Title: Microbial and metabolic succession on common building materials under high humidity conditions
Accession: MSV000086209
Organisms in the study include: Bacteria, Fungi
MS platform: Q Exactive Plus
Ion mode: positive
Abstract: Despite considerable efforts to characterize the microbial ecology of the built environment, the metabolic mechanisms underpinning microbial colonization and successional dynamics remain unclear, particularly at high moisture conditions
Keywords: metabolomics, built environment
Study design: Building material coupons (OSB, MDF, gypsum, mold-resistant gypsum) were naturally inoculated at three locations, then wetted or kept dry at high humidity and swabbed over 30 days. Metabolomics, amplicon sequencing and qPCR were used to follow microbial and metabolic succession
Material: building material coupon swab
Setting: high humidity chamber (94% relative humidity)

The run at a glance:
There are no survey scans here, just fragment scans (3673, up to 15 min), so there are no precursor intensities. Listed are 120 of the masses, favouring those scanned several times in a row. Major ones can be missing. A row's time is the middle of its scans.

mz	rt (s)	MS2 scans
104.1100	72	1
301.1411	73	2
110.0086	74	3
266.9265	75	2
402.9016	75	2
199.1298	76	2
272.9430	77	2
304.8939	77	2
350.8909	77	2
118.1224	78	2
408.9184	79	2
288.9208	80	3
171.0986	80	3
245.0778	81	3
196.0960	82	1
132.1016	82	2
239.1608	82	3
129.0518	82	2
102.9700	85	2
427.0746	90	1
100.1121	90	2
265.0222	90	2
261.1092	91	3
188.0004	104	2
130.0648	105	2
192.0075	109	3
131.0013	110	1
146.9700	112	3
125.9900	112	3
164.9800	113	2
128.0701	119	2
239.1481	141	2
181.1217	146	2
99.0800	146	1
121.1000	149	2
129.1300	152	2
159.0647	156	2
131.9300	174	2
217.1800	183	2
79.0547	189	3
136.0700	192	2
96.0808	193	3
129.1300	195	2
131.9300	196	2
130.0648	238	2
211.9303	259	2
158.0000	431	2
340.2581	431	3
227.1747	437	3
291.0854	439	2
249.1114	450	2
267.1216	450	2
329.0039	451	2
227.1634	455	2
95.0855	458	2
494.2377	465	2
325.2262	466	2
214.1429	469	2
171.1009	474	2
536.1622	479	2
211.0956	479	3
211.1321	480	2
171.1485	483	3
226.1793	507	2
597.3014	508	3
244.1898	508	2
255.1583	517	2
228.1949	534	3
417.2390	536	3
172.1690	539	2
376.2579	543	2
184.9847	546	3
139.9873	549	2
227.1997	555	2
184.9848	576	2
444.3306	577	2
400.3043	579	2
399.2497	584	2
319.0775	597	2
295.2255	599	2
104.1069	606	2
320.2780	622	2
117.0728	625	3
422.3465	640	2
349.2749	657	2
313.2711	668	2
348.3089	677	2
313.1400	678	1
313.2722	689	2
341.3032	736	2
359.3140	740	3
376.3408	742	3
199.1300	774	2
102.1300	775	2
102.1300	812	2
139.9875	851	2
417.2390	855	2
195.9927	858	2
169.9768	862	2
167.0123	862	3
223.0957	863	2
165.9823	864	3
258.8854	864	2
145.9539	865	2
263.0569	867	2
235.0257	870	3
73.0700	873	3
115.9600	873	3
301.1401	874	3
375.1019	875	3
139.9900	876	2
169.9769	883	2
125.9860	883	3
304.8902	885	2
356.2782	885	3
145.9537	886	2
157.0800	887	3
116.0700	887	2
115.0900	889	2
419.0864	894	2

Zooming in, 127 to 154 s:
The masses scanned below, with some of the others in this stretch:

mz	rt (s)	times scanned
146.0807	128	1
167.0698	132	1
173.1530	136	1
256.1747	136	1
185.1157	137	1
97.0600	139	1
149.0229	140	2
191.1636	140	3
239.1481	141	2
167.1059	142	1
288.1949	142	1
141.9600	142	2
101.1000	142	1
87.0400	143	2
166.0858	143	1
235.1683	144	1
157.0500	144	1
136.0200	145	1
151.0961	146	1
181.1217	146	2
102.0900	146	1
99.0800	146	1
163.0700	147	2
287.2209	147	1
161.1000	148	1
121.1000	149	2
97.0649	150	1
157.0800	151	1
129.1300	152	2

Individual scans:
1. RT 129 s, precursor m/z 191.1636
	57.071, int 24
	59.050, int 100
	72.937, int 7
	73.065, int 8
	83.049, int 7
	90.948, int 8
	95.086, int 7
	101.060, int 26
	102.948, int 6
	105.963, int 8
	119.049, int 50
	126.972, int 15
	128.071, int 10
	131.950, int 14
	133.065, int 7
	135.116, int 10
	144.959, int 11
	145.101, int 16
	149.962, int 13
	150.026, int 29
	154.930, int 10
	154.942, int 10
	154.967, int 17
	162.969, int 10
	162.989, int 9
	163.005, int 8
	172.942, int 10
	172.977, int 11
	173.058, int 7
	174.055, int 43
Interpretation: Likely formula C10H22O3 ([M+H]+, ion C10H23O3+). Much of the strong signal is not assigned to this ion.

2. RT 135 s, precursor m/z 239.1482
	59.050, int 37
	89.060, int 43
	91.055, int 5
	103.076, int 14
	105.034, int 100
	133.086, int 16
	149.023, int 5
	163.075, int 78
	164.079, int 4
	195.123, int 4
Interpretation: [M+H]+ of C10H22O6; best candidate, uncertain: pentaethylene glycol, OCCOCCOCCOCCOCCO. Confidence 0.52.
Peak assignments:
- 59.050 C3H7O+ (C7H16O5 lost)
- 89.060 C4H9O2+ (C6H14O4 lost)
- 91.055 C7H7+
- 103.076 C5H11O2+ (C5H12O4 lost)
- 105.034 C7H5O+
- 133.086 C6H13O3+ (C4H10O3 lost)
- 195.123 C8H19O5+ (C2H4O lost)
Candidates for C10H22O6 [M+H]+, with the chance of each:
- pentaethylene glycol, OCCOCCOCCOCCOCCO, p=52%
- something else, p=48%

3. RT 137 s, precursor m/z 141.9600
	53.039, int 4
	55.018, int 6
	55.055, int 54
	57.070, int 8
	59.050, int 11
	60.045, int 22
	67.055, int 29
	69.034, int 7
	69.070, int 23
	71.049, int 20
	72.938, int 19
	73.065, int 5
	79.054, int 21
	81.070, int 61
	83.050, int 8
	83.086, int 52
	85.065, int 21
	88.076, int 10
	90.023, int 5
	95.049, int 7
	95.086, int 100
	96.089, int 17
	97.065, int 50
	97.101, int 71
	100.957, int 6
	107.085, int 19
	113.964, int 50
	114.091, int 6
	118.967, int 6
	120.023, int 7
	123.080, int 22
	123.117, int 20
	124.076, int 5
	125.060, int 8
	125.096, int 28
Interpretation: No confident formula. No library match.

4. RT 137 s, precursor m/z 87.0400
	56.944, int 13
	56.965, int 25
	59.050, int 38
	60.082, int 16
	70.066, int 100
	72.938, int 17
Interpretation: No confident formula. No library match.

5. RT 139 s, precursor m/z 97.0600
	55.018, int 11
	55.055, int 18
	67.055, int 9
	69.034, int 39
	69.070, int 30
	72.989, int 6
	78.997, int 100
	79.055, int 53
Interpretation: No confident formula. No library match.

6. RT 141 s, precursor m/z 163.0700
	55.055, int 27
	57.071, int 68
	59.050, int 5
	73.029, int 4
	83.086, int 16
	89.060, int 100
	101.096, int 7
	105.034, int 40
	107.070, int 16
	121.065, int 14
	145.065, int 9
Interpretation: Fragments with one fitting formula: 107.070 C4H11O3+, 89.060 C4H9O2+, 59.050 C3H7O+. Often a marker: 89.060 (polyethylene glycol unit); isomers are possible. No confident formula. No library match.

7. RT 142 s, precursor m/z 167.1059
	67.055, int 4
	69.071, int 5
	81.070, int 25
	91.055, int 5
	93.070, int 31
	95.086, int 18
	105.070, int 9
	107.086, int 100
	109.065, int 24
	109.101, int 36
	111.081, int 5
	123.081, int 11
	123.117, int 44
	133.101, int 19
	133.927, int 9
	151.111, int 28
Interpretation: Likely formula C10H14O2 ([M+H]+, ion C10H15O2+). Confidence 0.76.
Peak assignments:
- 67.055 C5H7+ (C5H8O2 lost)
- 69.071 C5H9+ (C5H6O2 lost)
- 81.070 C6H9+ (C4H6O2 lost)
- 91.055 C7H7+ (C3H8O2 lost)
- 93.070 C7H9+ (C3H6O2 lost)
- 95.086 C7H11+ (C3H4O2 lost)
- 105.070 C8H9+ (C2H6O2 lost)
- 107.086 C8H11+ (C2H4O2 lost)
- 109.065 C7H9O+ (C3H6O lost)
- 109.101 C8H13+ (C2H2O2 lost)
- 111.081 C7H11O+ (C3H4O lost)
- 123.081 C8H11O+ (C2H4O lost)
- 123.117 C9H15+ (CO2 lost)
Candidates for C10H14O2 [M+H]+, with the chance of each:
- Nepetalactone, CC1=COC(=O)C2C(C)CCC12, p=7%
- Wine lactone, CC1=CC2OC(=O)C(C)C2CC1, p=4%
- something else, p=89%

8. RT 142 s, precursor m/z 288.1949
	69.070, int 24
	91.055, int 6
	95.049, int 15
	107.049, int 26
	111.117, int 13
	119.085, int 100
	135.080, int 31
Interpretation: Composition C18H26NO2+; not identified further. Confidence 1.00.
Peak assignments:
- 69.070 C5H9+
- 91.055 C7H7+ (C11H19NO2 lost)
- 95.049 C6H7O+ (C12H19NO lost)
- 107.049 C7H7O+ (C11H19NO lost)
- 111.117 C8H15+ (C10H11NO2 lost)
- 119.085 C9H11+ (C9H15NO2 lost)
- 135.080 C9H11O+ (C9H15NO lost)

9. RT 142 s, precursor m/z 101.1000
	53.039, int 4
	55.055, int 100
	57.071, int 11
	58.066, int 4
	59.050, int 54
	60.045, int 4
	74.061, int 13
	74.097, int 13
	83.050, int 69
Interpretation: No confident formula. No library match.

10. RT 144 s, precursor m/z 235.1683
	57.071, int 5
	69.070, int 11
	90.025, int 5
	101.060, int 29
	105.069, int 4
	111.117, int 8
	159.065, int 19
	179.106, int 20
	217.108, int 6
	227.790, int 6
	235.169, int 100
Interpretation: Likely formula C15H22O2 ([M+H]+, ion C15H23O2+). Confidence 0.95.
Peak assignments:
- 57.071 C4H9+ (C11H14O2 lost)
- 69.070 C5H9+ (C10H14O2 lost)
- 101.060 C5H9O2+ (C10H14 lost)
- 105.069 C8H9+ (C7H14O2 lost)
- 111.117 C8H15+ (C7H8O2 lost)
- 179.106 C11H15O2+ (C4H8 lost)
- 235.169 C15H23O2+ precursor
Candidates for C15H22O2 [M+H]+, with the chance of each:
- 3,5-Ditert-butyl-4-hydroxybenzaldehyde, CC(C)(C)c1cc(C=O)cc(C(C)(C)C)c1O, p=34%
- something else, p=66%

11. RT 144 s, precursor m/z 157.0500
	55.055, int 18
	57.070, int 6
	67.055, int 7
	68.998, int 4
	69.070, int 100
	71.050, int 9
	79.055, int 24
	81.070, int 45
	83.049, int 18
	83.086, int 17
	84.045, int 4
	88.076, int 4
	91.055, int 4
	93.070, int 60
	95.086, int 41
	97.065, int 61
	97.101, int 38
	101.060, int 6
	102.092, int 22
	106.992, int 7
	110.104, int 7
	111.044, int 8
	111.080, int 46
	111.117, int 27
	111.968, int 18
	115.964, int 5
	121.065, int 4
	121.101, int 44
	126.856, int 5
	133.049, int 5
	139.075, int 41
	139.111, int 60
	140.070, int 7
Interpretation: Neutral losses: C2H2O3 to 83.049. Fragments with one fitting formula: 81.070 C6H9+, 79.055 C6H7+, 71.050 C4H7O+, 69.070 C5H9+, 67.055 C5H7+, 55.055 C4H7+. No confident formula. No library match.

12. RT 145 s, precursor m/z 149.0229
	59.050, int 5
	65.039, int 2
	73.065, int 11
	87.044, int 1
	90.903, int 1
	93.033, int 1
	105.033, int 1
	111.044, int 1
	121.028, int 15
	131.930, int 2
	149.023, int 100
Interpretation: Composition C8H5O3+; not identified further.

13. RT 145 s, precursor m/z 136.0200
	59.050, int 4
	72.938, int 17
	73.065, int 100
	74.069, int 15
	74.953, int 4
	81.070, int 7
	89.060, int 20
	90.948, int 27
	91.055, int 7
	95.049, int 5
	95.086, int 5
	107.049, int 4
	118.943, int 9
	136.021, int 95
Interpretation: Tentative composition C7H6NS+. This spectrum alone may not be enough to confirm it. Much of the strong signal is not assigned to this ion.

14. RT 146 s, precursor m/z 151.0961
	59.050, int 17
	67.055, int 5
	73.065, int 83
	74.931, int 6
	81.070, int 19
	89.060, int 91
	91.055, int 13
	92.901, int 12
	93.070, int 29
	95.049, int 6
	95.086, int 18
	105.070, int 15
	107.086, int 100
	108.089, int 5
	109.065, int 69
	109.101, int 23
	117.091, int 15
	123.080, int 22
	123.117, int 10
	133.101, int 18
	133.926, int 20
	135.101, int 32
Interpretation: Likely formula C6H14O4 ([M+H]+, ion C6H15O4+). Much of the strong signal is not assigned to this ion.

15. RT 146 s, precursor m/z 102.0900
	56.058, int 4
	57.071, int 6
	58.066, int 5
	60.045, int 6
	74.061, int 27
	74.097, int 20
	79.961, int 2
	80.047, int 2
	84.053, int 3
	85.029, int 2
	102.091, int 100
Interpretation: Composition C5H12NO+; not identified further. Confidence 0.92.
Peak assignments:
- 57.071 C4H9+ (CH3NO lost)
- 58.066 C3H8N+ (C2H4O lost)
- 60.045 C2H6NO+ (C3H6 lost)
- 74.061 C3H8NO+ (C2H4 lost)
- 74.097 C4H12N+ (CO lost)
- 102.091 C5H12NO+ precursor

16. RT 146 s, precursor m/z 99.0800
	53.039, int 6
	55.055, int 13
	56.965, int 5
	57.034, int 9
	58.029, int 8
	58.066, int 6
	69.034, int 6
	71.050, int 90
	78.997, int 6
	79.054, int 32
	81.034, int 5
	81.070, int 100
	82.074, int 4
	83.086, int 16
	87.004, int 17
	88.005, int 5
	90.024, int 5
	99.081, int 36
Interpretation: Composition C6H11O+; not identified further. Confidence 0.92.
Peak assignments:
- 53.039 C4H5+ (C2H6O lost)
- 55.055 C4H7+ (C2H4O lost)
- 57.034 C3H5O+ (C3H6 lost)
- 69.034 C4H5O+ (C2H6 lost)
- 71.050 C4H7O+ (C2H4 lost)
- 81.070 C6H9+ (H2O lost)
- 99.081 C6H11O+ precursor

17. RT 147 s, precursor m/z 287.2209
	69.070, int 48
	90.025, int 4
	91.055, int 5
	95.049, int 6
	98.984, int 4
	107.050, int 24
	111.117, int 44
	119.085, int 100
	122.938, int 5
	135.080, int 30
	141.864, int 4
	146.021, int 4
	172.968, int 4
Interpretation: [M+H]+ of C16H30O4, probably 2,2,4-Trimethyl-1,3-pentadienol diisobutyrate, CC(C)C(=O)OCC(C)(C)C(OC(=O)C(C)C)C(C)C. Confidence 0.81.
Peak assignments:
- 69.070 C5H9+
- 91.055 C7H7+
- 95.049 C6H7O+
- 107.050 C7H7O+
- 111.117 C8H15+ (C8H16O4 lost)
- 119.085 C9H11+
- 135.080 C9H11O+
Candidates for C16H30O4 [M+H]+, with the chance of each:
- 2,2,4-Trimethyl-1,3-pentadienol diisobutyrate, CC(C)C(=O)OCC(C)(C)C(OC(=O)C(C)C)C(C)C, p=81%
- something else, p=19%

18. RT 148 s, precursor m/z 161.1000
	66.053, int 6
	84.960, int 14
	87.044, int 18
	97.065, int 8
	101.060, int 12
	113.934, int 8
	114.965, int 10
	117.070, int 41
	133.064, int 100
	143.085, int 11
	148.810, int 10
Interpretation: No confident formula. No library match.

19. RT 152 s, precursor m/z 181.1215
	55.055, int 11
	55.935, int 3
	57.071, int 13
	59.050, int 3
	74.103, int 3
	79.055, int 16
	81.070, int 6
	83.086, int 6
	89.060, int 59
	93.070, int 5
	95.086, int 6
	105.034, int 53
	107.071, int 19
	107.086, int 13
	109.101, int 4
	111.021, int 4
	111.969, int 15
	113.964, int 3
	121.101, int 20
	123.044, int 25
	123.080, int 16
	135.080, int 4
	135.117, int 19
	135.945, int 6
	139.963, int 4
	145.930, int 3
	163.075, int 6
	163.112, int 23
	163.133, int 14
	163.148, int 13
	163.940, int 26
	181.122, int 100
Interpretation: Composition C11H17O2+; not identified further. Confidence 0.99.
Peak assignments:
- 55.055 C4H7+ (C7H10O2 lost)
- 57.071 C4H9+ (C7H8O2 lost)
- 59.050 C3H7O+ (C8H10O lost)
- 79.055 C6H7+ (C5H10O2 lost)
- 81.070 C6H9+ (C5H8O2 lost)
- 83.086 C6H11+ (C5H6O2 lost)
- 93.070 C7H9+ (C4H8O2 lost)
- 95.086 C7H11+ (C4H6O2 lost)
- 107.086 C8H11+ (C3H6O2 lost)
- 109.101 C8H13+ (C3H4O2 lost)
- 121.101 C9H13+ (C2H4O2 lost)
- 123.044 C7H7O2+ (C4H10 lost)
- 123.080 C8H11O+ (C3H6O lost)
- 135.080 C9H11O+ (C2H6O lost)
- 135.117 C10H15+ (CH2O2 lost)
- 163.112 C11H15O+ (H2O lost)
- 181.122 C11H17O2+ precursor

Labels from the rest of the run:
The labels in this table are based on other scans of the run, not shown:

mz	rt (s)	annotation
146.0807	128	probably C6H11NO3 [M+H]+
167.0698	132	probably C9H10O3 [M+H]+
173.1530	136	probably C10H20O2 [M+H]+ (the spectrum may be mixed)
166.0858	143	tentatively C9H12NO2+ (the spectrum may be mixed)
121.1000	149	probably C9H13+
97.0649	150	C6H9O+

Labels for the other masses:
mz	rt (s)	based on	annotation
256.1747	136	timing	probably [M+NH4]+ of the molecule that gives 239.1481 (tentatively pentaethylene glycol), usually a lab contaminant
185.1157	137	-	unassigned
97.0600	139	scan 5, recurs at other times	unassigned (perhaps background, or a peak's tail)
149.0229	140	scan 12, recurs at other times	probably C8H5O3+ (perhaps background, or a peak's tail)
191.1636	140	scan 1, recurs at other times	probably C10H22O3 [M+H]+ (the spectrum may be mixed) (perhaps background, or a peak's tail)
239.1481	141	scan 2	tentatively pentaethylene glycol, C10H22O6 [M+H]+, usually a lab contaminant
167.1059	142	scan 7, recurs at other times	probably C10H14O2 [M+H]+ (perhaps background, or a peak's tail)
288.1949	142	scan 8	C18H26NO2+
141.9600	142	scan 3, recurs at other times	unassigned (perhaps background, or a peak's tail)
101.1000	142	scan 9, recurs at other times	unassigned (perhaps background, or a peak's tail)
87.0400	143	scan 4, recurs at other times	unassigned (perhaps background, or a peak's tail)
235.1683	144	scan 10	probably C15H22O2 [M+H]+
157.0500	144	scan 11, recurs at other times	unassigned (perhaps background, or a peak's tail)
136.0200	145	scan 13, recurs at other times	tentatively C7H6NS+ (the spectrum may be mixed) (perhaps background, or a peak's tail)
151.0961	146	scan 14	probably C6H14O4 [M+H]+ (the spectrum may be mixed)
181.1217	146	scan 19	C11H17O2+
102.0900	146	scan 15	C5H12NO+
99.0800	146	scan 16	C6H11O+
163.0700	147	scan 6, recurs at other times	unassigned (perhaps background, or a peak's tail)
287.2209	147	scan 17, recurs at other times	likely 2,2,4-Trimethyl-1,3-pentadienol diisobutyrate, C16H30O4 [M+H]+, usually a lab contaminant (perhaps background, or a peak's tail)
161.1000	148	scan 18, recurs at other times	unassigned (perhaps background, or a peak's tail)
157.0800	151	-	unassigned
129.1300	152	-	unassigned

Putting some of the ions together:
- At 141 s, 2 masses probably come from one molecule, tentatively pentaethylene glycol (C10H22O6), usually a lab contaminant: 239.1481 [M+H]+ and 256.1747 [M+NH4]+.